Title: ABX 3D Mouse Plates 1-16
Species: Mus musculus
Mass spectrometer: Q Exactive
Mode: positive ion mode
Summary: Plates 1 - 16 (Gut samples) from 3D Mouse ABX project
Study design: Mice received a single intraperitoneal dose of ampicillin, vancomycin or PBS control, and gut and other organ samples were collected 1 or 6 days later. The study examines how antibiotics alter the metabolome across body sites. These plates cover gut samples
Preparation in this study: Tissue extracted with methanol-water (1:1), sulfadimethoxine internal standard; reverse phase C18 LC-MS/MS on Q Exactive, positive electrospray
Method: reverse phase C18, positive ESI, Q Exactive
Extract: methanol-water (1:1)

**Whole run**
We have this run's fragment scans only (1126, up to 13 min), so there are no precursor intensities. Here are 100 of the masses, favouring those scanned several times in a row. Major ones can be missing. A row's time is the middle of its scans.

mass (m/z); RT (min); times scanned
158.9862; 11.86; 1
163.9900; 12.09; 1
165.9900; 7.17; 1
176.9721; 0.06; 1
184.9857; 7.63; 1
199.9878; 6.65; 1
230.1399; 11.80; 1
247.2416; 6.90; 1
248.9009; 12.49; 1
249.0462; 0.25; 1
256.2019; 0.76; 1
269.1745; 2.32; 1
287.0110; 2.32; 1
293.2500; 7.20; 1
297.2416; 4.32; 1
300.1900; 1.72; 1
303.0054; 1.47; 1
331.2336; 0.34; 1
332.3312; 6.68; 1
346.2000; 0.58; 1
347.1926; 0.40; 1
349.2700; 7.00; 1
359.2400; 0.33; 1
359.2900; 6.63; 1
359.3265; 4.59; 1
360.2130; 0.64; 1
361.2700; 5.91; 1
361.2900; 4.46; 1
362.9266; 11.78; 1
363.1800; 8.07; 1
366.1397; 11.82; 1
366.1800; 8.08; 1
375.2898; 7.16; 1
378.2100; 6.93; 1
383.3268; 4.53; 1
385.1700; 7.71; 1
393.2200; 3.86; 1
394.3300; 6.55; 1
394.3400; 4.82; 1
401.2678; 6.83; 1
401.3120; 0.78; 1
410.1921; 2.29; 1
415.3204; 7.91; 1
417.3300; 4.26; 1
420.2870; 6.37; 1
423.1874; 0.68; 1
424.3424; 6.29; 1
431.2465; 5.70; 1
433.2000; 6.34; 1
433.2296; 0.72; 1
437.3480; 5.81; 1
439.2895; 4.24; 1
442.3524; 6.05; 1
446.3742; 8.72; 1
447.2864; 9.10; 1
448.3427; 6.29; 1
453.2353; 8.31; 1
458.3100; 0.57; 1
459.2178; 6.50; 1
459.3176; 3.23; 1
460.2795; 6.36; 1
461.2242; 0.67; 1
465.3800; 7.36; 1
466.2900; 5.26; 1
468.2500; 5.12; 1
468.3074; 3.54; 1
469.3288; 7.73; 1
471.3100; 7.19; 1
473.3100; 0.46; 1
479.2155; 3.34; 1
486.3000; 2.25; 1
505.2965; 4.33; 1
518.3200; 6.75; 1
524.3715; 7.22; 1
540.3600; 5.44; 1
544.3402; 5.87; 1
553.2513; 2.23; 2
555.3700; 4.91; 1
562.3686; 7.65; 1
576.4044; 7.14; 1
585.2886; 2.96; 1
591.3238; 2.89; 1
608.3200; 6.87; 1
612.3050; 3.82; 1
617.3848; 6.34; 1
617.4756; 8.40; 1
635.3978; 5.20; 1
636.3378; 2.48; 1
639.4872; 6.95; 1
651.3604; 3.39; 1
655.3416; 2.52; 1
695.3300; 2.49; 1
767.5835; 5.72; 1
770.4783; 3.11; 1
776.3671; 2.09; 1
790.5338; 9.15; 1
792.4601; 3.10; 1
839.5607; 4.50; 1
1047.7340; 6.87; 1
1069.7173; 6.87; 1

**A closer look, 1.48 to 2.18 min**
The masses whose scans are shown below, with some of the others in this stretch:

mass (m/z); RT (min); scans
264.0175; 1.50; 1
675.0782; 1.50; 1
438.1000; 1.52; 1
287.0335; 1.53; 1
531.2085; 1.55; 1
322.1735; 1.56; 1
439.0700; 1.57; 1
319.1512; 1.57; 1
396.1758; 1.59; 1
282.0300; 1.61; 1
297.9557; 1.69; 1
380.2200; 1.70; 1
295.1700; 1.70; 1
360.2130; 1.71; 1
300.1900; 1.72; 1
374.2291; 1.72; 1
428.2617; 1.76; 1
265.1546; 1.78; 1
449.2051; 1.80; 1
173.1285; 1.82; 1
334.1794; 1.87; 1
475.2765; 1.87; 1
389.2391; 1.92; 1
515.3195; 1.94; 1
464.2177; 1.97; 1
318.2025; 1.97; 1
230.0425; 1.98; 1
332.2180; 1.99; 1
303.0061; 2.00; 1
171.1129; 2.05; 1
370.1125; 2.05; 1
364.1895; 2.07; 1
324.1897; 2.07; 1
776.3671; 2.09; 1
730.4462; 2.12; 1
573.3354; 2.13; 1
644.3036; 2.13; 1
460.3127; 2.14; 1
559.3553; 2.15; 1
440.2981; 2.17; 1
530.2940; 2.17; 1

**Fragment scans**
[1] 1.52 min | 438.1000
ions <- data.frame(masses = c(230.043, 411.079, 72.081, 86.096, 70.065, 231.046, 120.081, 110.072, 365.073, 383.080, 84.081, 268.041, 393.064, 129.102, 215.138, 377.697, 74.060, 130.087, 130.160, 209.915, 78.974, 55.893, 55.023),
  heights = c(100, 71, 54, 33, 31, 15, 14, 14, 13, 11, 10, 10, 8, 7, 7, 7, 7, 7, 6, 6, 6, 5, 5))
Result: Best ion formula, uncertain: C17H21NNaO11+. Another ion of the same compound would help confirm this. Estimated probability 0.63.
Assigned peaks: 70.065 = C4H8N+ | 72.081 = C4H10N+ | 74.060 = C3H8NO+ | 84.081 = C5H10N+ | 86.096 = C5H12N+ | 120.081 = C8H10N+ | 130.087 = C6H12NO2+ | 230.043 = C10H9NNaO4+ | 411.079 = C15H18NNaO11+•

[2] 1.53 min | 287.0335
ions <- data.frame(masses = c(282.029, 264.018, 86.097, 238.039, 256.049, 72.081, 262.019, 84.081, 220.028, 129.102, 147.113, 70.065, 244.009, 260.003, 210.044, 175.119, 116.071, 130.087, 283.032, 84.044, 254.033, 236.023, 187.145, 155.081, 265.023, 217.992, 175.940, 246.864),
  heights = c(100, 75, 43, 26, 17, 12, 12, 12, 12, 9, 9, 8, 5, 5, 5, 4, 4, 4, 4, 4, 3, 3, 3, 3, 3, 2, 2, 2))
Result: Small ions: 86.097 C5H12N+, 84.081 C5H10N+, 72.081 C4H10N+, 70.065 C4H8N+. Possible markers: 86.097 (leucine or isoleucine immonium).

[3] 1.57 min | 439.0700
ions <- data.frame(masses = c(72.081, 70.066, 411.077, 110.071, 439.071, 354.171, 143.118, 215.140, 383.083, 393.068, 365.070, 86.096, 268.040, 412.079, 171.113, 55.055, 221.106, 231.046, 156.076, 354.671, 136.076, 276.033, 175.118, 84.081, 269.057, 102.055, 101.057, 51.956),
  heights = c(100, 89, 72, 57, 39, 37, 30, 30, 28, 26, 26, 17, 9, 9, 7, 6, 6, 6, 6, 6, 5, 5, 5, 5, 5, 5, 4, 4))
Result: Precursor loses C2H2O3 to 365.070. Small ions: 171.113 C8H15N2O2+, 143.118 C7H15N2O+, 110.071 C5H8N3+, 86.096 C5H12N+, 72.081 C4H10N+, 70.066 C4H8N+, 55.055 C4H7+. Possible markers: 110.071 (histidine immonium), 86.096 (leucine or isoleucine immonium), 70.066 (proline immonium).

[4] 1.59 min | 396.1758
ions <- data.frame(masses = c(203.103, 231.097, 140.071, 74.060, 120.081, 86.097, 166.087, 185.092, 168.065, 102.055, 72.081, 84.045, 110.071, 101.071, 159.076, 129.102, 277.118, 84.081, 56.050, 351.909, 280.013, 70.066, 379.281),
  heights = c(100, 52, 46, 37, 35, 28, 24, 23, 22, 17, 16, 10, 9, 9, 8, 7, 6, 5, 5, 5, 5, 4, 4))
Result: Tentatively Thr-Glu-Phe, CC(O)C(N)C(=O)NC(CCC(=O)O)C(=O)NC(Cc1ccccc1)C(=O)O or a related isomer (C18H25N3O7, [M+H]+). Estimated probability 0.68.
Assigned peaks: 56.050 = C3H6N+ | 70.066 = C4H8N+ | 72.081 = C4H10N+ | 74.060 = C3H8NO+ | 84.045 = C4H6NO+ | 84.081 = C5H10N+ | 86.097 = C5H12N+ | 101.071 = C4H9N2O+ | 102.055 = C4H8NO2+ | 110.071 = C5H8N3+ | 120.081 = C8H10N+ | 129.102 = C6H13N2O+ | 140.071 = C7H10NO2+ | 159.076 = C6H11N2O3+ | 166.087 = C9H12NO2+ | 168.065 = C8H10NO3+ | 185.092 = C8H13N2O3+ | 203.103 = C8H15N2O4+ (C10H11NO3 lost) | 277.118 = C14H17N2O4+ (C4H9NO3 lost)

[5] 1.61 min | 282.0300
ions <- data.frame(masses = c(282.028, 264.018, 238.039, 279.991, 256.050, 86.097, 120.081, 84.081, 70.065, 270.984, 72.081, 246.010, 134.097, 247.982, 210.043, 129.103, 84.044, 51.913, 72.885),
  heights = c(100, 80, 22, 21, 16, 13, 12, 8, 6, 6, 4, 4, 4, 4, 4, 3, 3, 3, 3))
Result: Small ions: 72.081 C4H10N+, 70.065 C4H8N+. Ranked ion formulas (unconfirmed): C10H14Cl2NO4+, score 0.11.

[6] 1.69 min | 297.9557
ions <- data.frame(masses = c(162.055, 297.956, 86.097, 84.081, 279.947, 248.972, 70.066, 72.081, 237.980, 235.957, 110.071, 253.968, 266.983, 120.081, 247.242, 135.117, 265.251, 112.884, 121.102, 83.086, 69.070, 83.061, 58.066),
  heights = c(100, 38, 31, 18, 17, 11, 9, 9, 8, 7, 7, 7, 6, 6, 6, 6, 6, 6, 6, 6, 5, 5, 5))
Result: Small ions: 86.097 C5H12N+, 84.081 C5H10N+, 83.086 C6H11+, 83.061 C4H7N2+, 72.081 C4H10N+, 70.066 C4H8N+, 69.070 C5H9+. Possible markers: 86.097 (leucine or isoleucine immonium), 84.081 (lysine or pipecolate immonium).

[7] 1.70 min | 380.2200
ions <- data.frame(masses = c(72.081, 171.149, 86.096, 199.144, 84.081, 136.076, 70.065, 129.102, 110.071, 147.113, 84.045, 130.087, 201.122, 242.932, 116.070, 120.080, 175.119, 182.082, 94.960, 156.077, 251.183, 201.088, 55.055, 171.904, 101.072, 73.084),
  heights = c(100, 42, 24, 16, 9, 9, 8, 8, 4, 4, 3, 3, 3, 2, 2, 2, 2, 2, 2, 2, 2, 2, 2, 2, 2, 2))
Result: Likely Val-Val-Tyr, CC(C)C(N)C(=O)NC(C(=O)NC(Cc1ccc(O)cc1)C(=O)O)C(C)C or a close isomer (C19H29N3O5, [M+H]+). Estimated probability 0.70. Likely class: Polypeptides.
Assigned peaks: 70.065 = C4H8N+ | 72.081 = C4H10N+ | 84.081 = C5H10N+ | 86.096 = C5H12N+ | 110.071 = C5H8N3+ | 129.102 = C6H13N2O+ | 136.076 = C8H10NO+ | 171.149 = C9H19N2O+ | 199.144 = C10H19N2O2+ (C9H11NO3 lost)

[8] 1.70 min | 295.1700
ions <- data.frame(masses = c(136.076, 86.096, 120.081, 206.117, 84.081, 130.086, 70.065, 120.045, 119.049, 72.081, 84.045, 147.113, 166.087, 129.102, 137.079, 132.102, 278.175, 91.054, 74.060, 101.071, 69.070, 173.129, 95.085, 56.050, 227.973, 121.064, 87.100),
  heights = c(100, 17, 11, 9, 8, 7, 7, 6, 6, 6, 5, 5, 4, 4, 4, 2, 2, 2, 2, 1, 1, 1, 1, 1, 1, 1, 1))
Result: Small ions: 130.086 C6H12NO2+, 120.081 C8H10N+, 86.096 C5H12N+, 84.081 C5H10N+, 84.045 C4H6NO+, 72.081 C4H10N+, 70.065 C4H8N+. Possible markers: 86.096 (leucine or isoleucine immonium).

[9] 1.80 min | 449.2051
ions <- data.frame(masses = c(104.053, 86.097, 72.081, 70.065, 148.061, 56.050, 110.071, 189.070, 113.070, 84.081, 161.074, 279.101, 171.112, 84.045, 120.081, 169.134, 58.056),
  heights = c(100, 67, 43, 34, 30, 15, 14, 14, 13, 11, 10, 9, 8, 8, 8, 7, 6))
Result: Ion C18H33N4O7S+, likely [M+H]+ of C18H32N4O7S; structure open. Estimated probability 0.99.
Chance of each structure for C18H32N4O7S [M+H]+: CSCCC(NC(=O)CNC(=O)C(N)CC(C)C)C(=O)NC(CCC(=O)O)C(=O)O (in silico) 16% | CCC(C)C(N)C(=O)NCC(=O)NC(CCSC)C(=O)NC(CCC(=O)O)C(=O)O (in silico) 4% | something else 80%
Assigned peaks: 56.050 = C3H6N+ | 70.065 = C4H8N+ | 72.081 = C4H10N+ | 84.045 = C4H6NO+ | 84.081 = C5H10N+ | 86.097 = C5H12N+ | 104.053 = C4H10NS+ | 110.071 = C5H8N3+ | 113.070 = C5H9N2O+ | 120.081 = C8H10N+ | 148.061 = C5H10NO4+ | 161.074 = C6H13N2OS+ | 169.134 = C9H17N2O+ | 279.101 = C10H19N2O5S+ (C8H14N2O2 lost)

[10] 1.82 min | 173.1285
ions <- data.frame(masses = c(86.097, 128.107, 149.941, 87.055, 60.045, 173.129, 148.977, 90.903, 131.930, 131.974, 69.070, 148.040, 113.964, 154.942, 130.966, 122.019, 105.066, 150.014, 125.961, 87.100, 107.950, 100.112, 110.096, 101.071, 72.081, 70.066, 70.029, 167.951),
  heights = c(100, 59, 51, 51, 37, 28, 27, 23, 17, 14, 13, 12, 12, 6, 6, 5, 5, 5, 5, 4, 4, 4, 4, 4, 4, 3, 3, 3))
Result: Composition C8H17N2O2+; not identified further. This scan alone may not settle the call. Estimated probability 0.93.
Assigned peaks: 60.045 = C2H6NO+ (C6H11NO lost) | 69.070 = C5H9+ (C3H8N2O2 lost) | 86.097 = C5H12N+ (C3H5NO2 lost) | 87.055 = C3H7N2O+ (C5H10O lost) | 100.112 = C6H14N+ (C2H3NO2 lost) | 105.066 = C3H9N2O2+ (C5H8 lost) | 128.107 = C7H14NO+ (CH3NO lost) | 173.129 = C8H17N2O2+ (precursor)

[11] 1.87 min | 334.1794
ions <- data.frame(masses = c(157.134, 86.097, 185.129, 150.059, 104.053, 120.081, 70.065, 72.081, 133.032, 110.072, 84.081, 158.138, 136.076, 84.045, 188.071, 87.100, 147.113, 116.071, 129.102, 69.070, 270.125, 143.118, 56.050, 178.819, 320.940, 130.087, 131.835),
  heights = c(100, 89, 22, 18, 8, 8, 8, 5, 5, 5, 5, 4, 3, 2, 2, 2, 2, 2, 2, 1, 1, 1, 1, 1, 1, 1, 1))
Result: Ion C14H28N3O4S+, likely [M+H]+ of C14H27N3O4S; structure open. Estimated probability 0.99.
Assigned peaks: 70.065 = C4H8N+ | 72.081 = C4H10N+ | 84.081 = C5H10N+ | 86.097 = C5H12N+ | 104.053 = C4H10NS+ | 110.072 = C5H8N3+ | 120.081 = C8H10N+ | 133.032 = C5H9O2S+ | 150.059 = C5H12NO2S+ (C9H16N2O2 lost) | 157.134 = C8H17N2O+ (C6H11NO3S lost) | 185.129 = C9H17N2O2+ (C5H11NO2S lost)

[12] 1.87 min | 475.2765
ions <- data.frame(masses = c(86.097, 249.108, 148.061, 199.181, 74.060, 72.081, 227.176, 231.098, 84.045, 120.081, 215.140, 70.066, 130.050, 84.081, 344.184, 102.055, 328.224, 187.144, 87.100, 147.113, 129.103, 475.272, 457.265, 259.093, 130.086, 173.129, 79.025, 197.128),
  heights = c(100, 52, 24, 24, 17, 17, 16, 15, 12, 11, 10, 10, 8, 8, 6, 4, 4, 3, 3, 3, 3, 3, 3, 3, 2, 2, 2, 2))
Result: Ion C21H39N4O8+, likely [M+H]+ of C21H38N4O8; structure open. Estimated probability 1.00.
Chance of each structure for C21H38N4O8 [M+H]+: CCC(C)C(N)C(=O)NC(CC(C)C)C(=O)NC(C(=O)NC(CCC(=O)O)C(=O)O)C(C)O 14% | CCC(C)C(N)C(=O)NC(C(=O)NC(C(=O)NC(CCC(=O)O)C(=O)O)C(C)O)C(C)CC (in silico) 8% | CCC(C)C(NC(=O)C(N)CC(C)C)C(=O)NC(C(=O)NC(CCC(=O)O)C(=O)O)C(C)O (in silico) 3% | something else 75%
Assigned peaks: 70.066 = C4H8N+ | 72.081 = C4H10N+ | 74.060 = C3H8NO+ | 84.045 = C4H6NO+ | 84.081 = C5H10N+ | 86.097 = C5H12N+ | 120.081 = C8H10N+ | 130.050 = C5H8NO3+ | 148.061 = C5H10NO4+ | 199.181 = C11H23N2O+ | 215.140 = C10H19N2O3+ | 227.176 = C12H23N2O2+ | 231.098 = C9H15N2O5+ | 249.108 = C9H17N2O6+ | 475.272 = C21H39N4O8+ (precursor)

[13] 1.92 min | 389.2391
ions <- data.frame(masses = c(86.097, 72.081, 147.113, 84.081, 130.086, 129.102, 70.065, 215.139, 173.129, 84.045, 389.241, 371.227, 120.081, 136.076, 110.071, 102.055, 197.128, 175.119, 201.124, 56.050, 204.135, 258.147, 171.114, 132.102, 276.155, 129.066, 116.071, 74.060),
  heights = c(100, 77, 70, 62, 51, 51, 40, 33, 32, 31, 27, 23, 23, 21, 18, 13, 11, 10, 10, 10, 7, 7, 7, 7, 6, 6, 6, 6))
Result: Ion C17H33N4O6+, likely [M+H]+ of C17H32N4O6; structure open. Estimated probability 0.94. Likely class: Polypeptides.
Assigned peaks: 56.050 = C3H6N+ | 70.065 = C4H8N+ | 72.081 = C4H10N+ | 74.060 = C3H8NO+ | 84.045 = C4H6NO+ | 84.081 = C5H10N+ | 86.097 = C5H12N+ | 102.055 = C4H8NO2+ | 110.071 = C5H8N3+ | 116.071 = C5H10NO2+ | 120.081 = C8H10N+ | 129.066 = C5H9N2O2+ | 129.102 = C6H13N2O+ | 130.086 = C6H12NO2+ | 132.102 = C6H14NO2+ | 136.076 = C8H10NO+ | 147.113 = C6H15N2O2+ | 171.114 = C8H15N2O2+ | 173.129 = C8H17N2O2+ | 175.119 = C6H15N4O2+ | 197.128 = C10H17N2O2+ (C7H16N2O4 lost) | 201.124 = C9H17N2O3+ (C8H16N2O3 lost) | 204.135 = C8H18N3O3+ (C9H15NO3 lost) | 215.139 = C10H19N2O3+ (C7H14N2O3 lost) | 276.155 = C11H22N3O5+ (C6H11NO lost) | 389.241 = C17H33N4O6+ (precursor)

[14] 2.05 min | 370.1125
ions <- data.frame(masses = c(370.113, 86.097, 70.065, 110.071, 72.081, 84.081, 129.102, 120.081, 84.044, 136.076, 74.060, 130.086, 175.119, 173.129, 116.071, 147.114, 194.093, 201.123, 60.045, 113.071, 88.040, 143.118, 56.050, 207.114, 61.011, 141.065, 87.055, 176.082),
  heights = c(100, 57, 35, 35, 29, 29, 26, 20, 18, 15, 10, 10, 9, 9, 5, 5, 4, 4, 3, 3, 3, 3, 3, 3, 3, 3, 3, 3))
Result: Small ions: 136.076 C8H10NO+, 130.086 C6H12NO2+, 129.102 C6H13N2O+, 120.081 C8H10N+, 116.071 C5H10NO2+, 113.071 C5H9N2O+, 110.071 C5H8N3+, 88.040 C3H6NO2+, 86.097 C5H12N+, 84.081 C5H10N+, 84.044 C4H6NO+, 74.060 C3H8NO+, 72.081 C4H10N+, 70.065 C4H8N+, 60.045 C2H6NO+, 56.050 C3H6N+. Possible markers: 136.076 (tyrosine immonium), 120.081 (phenylalanine immonium), 110.071 (histidine immonium).

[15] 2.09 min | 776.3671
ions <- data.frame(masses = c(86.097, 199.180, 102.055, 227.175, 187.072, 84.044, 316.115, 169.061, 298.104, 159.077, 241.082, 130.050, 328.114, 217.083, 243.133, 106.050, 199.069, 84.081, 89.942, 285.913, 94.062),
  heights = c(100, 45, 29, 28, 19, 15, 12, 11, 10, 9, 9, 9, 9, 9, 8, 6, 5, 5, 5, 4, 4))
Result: Small ions: 169.061 C7H9N2O3+, 159.077 C6H11N2O3+, 130.050 C5H8NO3+, 106.050 C3H8NO3+, 102.055 C4H8NO2+, 86.097 C5H12N+, 84.081 C5H10N+, 84.044 C4H6NO+. Possible markers: 86.097 (leucine or isoleucine immonium).

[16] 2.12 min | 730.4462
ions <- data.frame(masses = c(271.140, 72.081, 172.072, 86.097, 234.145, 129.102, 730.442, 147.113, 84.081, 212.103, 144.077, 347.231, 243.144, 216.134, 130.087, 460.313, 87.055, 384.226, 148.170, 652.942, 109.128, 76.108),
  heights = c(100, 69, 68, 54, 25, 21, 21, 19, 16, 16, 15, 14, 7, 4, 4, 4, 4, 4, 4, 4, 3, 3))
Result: Ion C32H60N9O10+, likely [M+H]+ of C32H59N9O10; structure open. Estimated probability 0.90.
Assigned peaks: 72.081 = C4H10N+ | 84.081 = C5H10N+ | 86.097 = C5H12N+ | 129.102 = C6H13N2O+ | 130.087 = C6H12NO2+ | 144.077 = C5H10N3O2+ | 147.113 = C6H15N2O2+ | 172.072 = C6H10N3O3+ | 212.103 = C9H14N3O3+ | 216.134 = C9H18N3O3+ | 234.145 = C9H20N3O4+ | 347.231 = C16H27N8O+ | 730.442 = C32H60N9O10+ (precursor)

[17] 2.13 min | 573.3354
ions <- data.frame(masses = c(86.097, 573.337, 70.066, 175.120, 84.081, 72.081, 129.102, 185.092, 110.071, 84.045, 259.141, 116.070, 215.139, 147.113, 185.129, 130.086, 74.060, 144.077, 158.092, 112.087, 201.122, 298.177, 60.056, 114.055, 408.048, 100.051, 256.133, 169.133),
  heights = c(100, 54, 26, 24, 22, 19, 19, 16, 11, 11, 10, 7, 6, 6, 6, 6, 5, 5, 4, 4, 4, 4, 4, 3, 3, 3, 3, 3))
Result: Best ion formula, uncertain: C24H45N8O8+. Estimated probability 0.64.
Assigned peaks: 70.066 = C4H8N+ | 72.081 = C4H10N+ | 74.060 = C3H8NO+ | 84.045 = C4H6NO+ | 84.081 = C5H10N+ | 86.097 = C5H12N+ | 110.071 = C5H8N3+ | 112.087 = C5H10N3+ | 116.070 = C5H10NO2+ | 129.102 = C6H13N2O+ | 130.086 = C6H12NO2+ | 144.077 = C5H10N3O2+ | 147.113 = C6H15N2O2+ | 158.092 = C6H12N3O2+ | 175.120 = C6H15N4O2+ | 185.092 = C8H13N2O3+ | 185.129 = C9H17N2O2+ | 215.139 = C10H19N2O3+ | 573.337 = C24H45N8O8+ (precursor)

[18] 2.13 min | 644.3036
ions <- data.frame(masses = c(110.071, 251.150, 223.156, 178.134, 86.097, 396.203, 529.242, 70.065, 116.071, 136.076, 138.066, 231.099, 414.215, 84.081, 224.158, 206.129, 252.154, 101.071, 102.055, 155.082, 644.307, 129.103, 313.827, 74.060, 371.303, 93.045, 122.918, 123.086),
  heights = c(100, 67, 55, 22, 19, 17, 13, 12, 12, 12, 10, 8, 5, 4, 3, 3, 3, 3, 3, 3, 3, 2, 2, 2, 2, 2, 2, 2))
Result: Ion C30H42N7O9+, likely [M+H]+ of C30H41N7O9; structure open. Estimated probability 1.00. Likely class: Polypeptides.
Chance of each structure for C30H41N7O9 [M+H]+: CC(C)CC(NC(=O)C(N)Cc1cnc[nH]1)C(=O)NC(Cc1ccc(O)cc1)C(=O)NC(CC(=O)O)C(=O)N1CCCC1C(=O)O (in silico) 7% | CCC(C)C(NC(=O)C(N)Cc1cnc[nH]1)C(=O)NC(Cc1ccc(O)cc1)C(=O)NC(CC(=O)O)C(=O)N1CCCC1C(=O)O (in silico) 5% | something else 88%
Assigned peaks: 70.065 = C4H8N+ | 84.081 = C5H10N+ | 86.097 = C5H12N+ | 110.071 = C5H8N3+ | 116.071 = C5H10NO2+ | 136.076 = C8H10NO+ | 138.066 = C6H8N3O+ | 178.134 = C10H16N3+ | 223.156 = C11H19N4O+ | 251.150 = C12H19N4O2+ | 414.215 = C21H28N5O4+ | 644.307 = C30H42N7O9+ (precursor)

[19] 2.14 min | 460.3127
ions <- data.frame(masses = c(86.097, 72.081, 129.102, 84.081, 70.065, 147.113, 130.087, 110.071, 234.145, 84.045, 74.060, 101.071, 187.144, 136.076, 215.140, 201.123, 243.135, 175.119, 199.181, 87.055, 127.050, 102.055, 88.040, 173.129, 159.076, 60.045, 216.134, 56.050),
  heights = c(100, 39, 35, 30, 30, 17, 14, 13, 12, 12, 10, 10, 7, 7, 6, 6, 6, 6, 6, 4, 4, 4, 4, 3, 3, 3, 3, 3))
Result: Composition C21H42N5O6+; not identified further. Estimated probability 0.94.
Assigned peaks: 70.065 = C4H8N+ | 72.081 = C4H10N+ | 74.060 = C3H8NO+ | 84.045 = C4H6NO+ | 84.081 = C5H10N+ | 86.097 = C5H12N+ | 101.071 = C4H9N2O+ | 110.071 = C5H8N3+ | 129.102 = C6H13N2O+ | 130.087 = C6H12NO2+ | 136.076 = C8H10NO+ | 147.113 = C6H15N2O2+ | 175.119 = C6H15N4O2+ | 187.144 = C9H19N2O2+ | 199.181 = C11H23N2O+ | 201.123 = C9H17N2O3+ | 215.140 = C10H19N2O3+ | 234.145 = C9H20N3O4+ | 243.135 = C11H19N2O4+

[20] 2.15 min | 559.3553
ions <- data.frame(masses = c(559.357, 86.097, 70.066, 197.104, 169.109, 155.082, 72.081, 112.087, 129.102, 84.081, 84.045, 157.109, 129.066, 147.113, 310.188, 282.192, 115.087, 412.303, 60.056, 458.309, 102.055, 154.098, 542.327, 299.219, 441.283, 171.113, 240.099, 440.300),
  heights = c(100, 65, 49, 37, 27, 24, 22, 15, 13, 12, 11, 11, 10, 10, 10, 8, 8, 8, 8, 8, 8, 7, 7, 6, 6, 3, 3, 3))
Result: Ion C24H47N8O7+, likely [M+H]+ of C24H46N8O7; structure open. Estimated probability 0.97.
Chance of each structure for C24H46N8O7 [M+H]+: CC(C)CC(NC(=O)CNC(=O)C(N)CCCNC(=N)N)C(=O)NC(CC(C)C)C(=O)NC(C(=O)O)C(C)O (in silico) 6% | CCC(C)C(NC(=O)CNC(=O)C(N)CCCNC(=N)N)C(=O)NC(C(=O)NC(C(=O)O)C(C)O)C(C)CC (in silico) 4% | something else 90%
Assigned peaks: 70.066 = C4H8N+ | 72.081 = C4H10N+ | 84.045 = C4H6NO+ | 84.081 = C5H10N+ | 86.097 = C5H12N+ | 102.055 = C4H8NO2+ | 112.087 = C5H10N3+ | 115.087 = C5H11N2O+ | 129.066 = C5H9N2O2+ | 129.102 = C6H13N2O+ | 147.113 = C6H15N2O2+ | 154.098 = C7H12N3O+ | 155.082 = C7H11N2O2+ | 157.109 = C6H13N4O+ | 169.109 = C7H13N4O+ | 197.104 = C8H13N4O2+ | 299.219 = C13H27N6O2+ | 441.283 = C20H37N6O5+ (C4H10N2O2 lost) | 458.309 = C20H40N7O5+ (C4H7NO2 lost) | 559.357 = C24H47N8O7+ (precursor)

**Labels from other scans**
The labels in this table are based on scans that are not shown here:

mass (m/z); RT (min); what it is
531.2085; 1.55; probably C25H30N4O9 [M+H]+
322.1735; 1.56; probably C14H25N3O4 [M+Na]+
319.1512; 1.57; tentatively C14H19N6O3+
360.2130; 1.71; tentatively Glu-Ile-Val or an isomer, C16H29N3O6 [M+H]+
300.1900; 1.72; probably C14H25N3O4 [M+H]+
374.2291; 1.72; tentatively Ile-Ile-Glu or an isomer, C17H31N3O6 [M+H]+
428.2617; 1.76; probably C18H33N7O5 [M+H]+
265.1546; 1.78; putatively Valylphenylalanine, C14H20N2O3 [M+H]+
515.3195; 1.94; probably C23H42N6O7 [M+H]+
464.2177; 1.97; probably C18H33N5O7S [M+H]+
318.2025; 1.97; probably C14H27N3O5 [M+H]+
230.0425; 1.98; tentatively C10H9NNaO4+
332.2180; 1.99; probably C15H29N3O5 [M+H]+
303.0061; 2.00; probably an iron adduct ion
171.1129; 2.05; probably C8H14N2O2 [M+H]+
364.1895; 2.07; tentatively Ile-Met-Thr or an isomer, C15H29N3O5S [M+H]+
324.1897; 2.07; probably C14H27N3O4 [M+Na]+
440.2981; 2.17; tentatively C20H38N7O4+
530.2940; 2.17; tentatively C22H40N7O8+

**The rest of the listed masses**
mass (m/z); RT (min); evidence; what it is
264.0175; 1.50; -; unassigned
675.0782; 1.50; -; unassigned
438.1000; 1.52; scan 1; tentatively C17H21NNaO11+
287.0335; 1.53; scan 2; unassigned
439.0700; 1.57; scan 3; unassigned
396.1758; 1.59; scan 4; tentatively Thr-Glu-Phe or an isomer, C18H25N3O7 [M+H]+
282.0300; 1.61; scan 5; unassigned
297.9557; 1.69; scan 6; unassigned
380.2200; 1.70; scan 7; likely Val-Val-Tyr or an isomer, C19H29N3O5 [M+H]+
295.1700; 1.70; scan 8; unassigned
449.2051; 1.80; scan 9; probably C18H32N4O7S [M+H]+
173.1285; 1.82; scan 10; probably C8H17N2O2+
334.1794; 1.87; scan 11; probably C14H27N3O4S [M+H]+
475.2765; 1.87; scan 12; probably C21H38N4O8 [M+H]+
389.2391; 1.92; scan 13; probably C17H32N4O6 [M+H]+
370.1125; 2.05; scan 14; unassigned
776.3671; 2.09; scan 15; unassigned
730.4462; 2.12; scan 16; probably C32H59N9O10 [M+H]+
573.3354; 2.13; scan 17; tentatively C24H45N8O8+
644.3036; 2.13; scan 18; probably C30H41N7O9 [M+H]+
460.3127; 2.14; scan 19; C21H42N5O6+
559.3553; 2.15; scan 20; probably C24H46N8O7 [M+H]+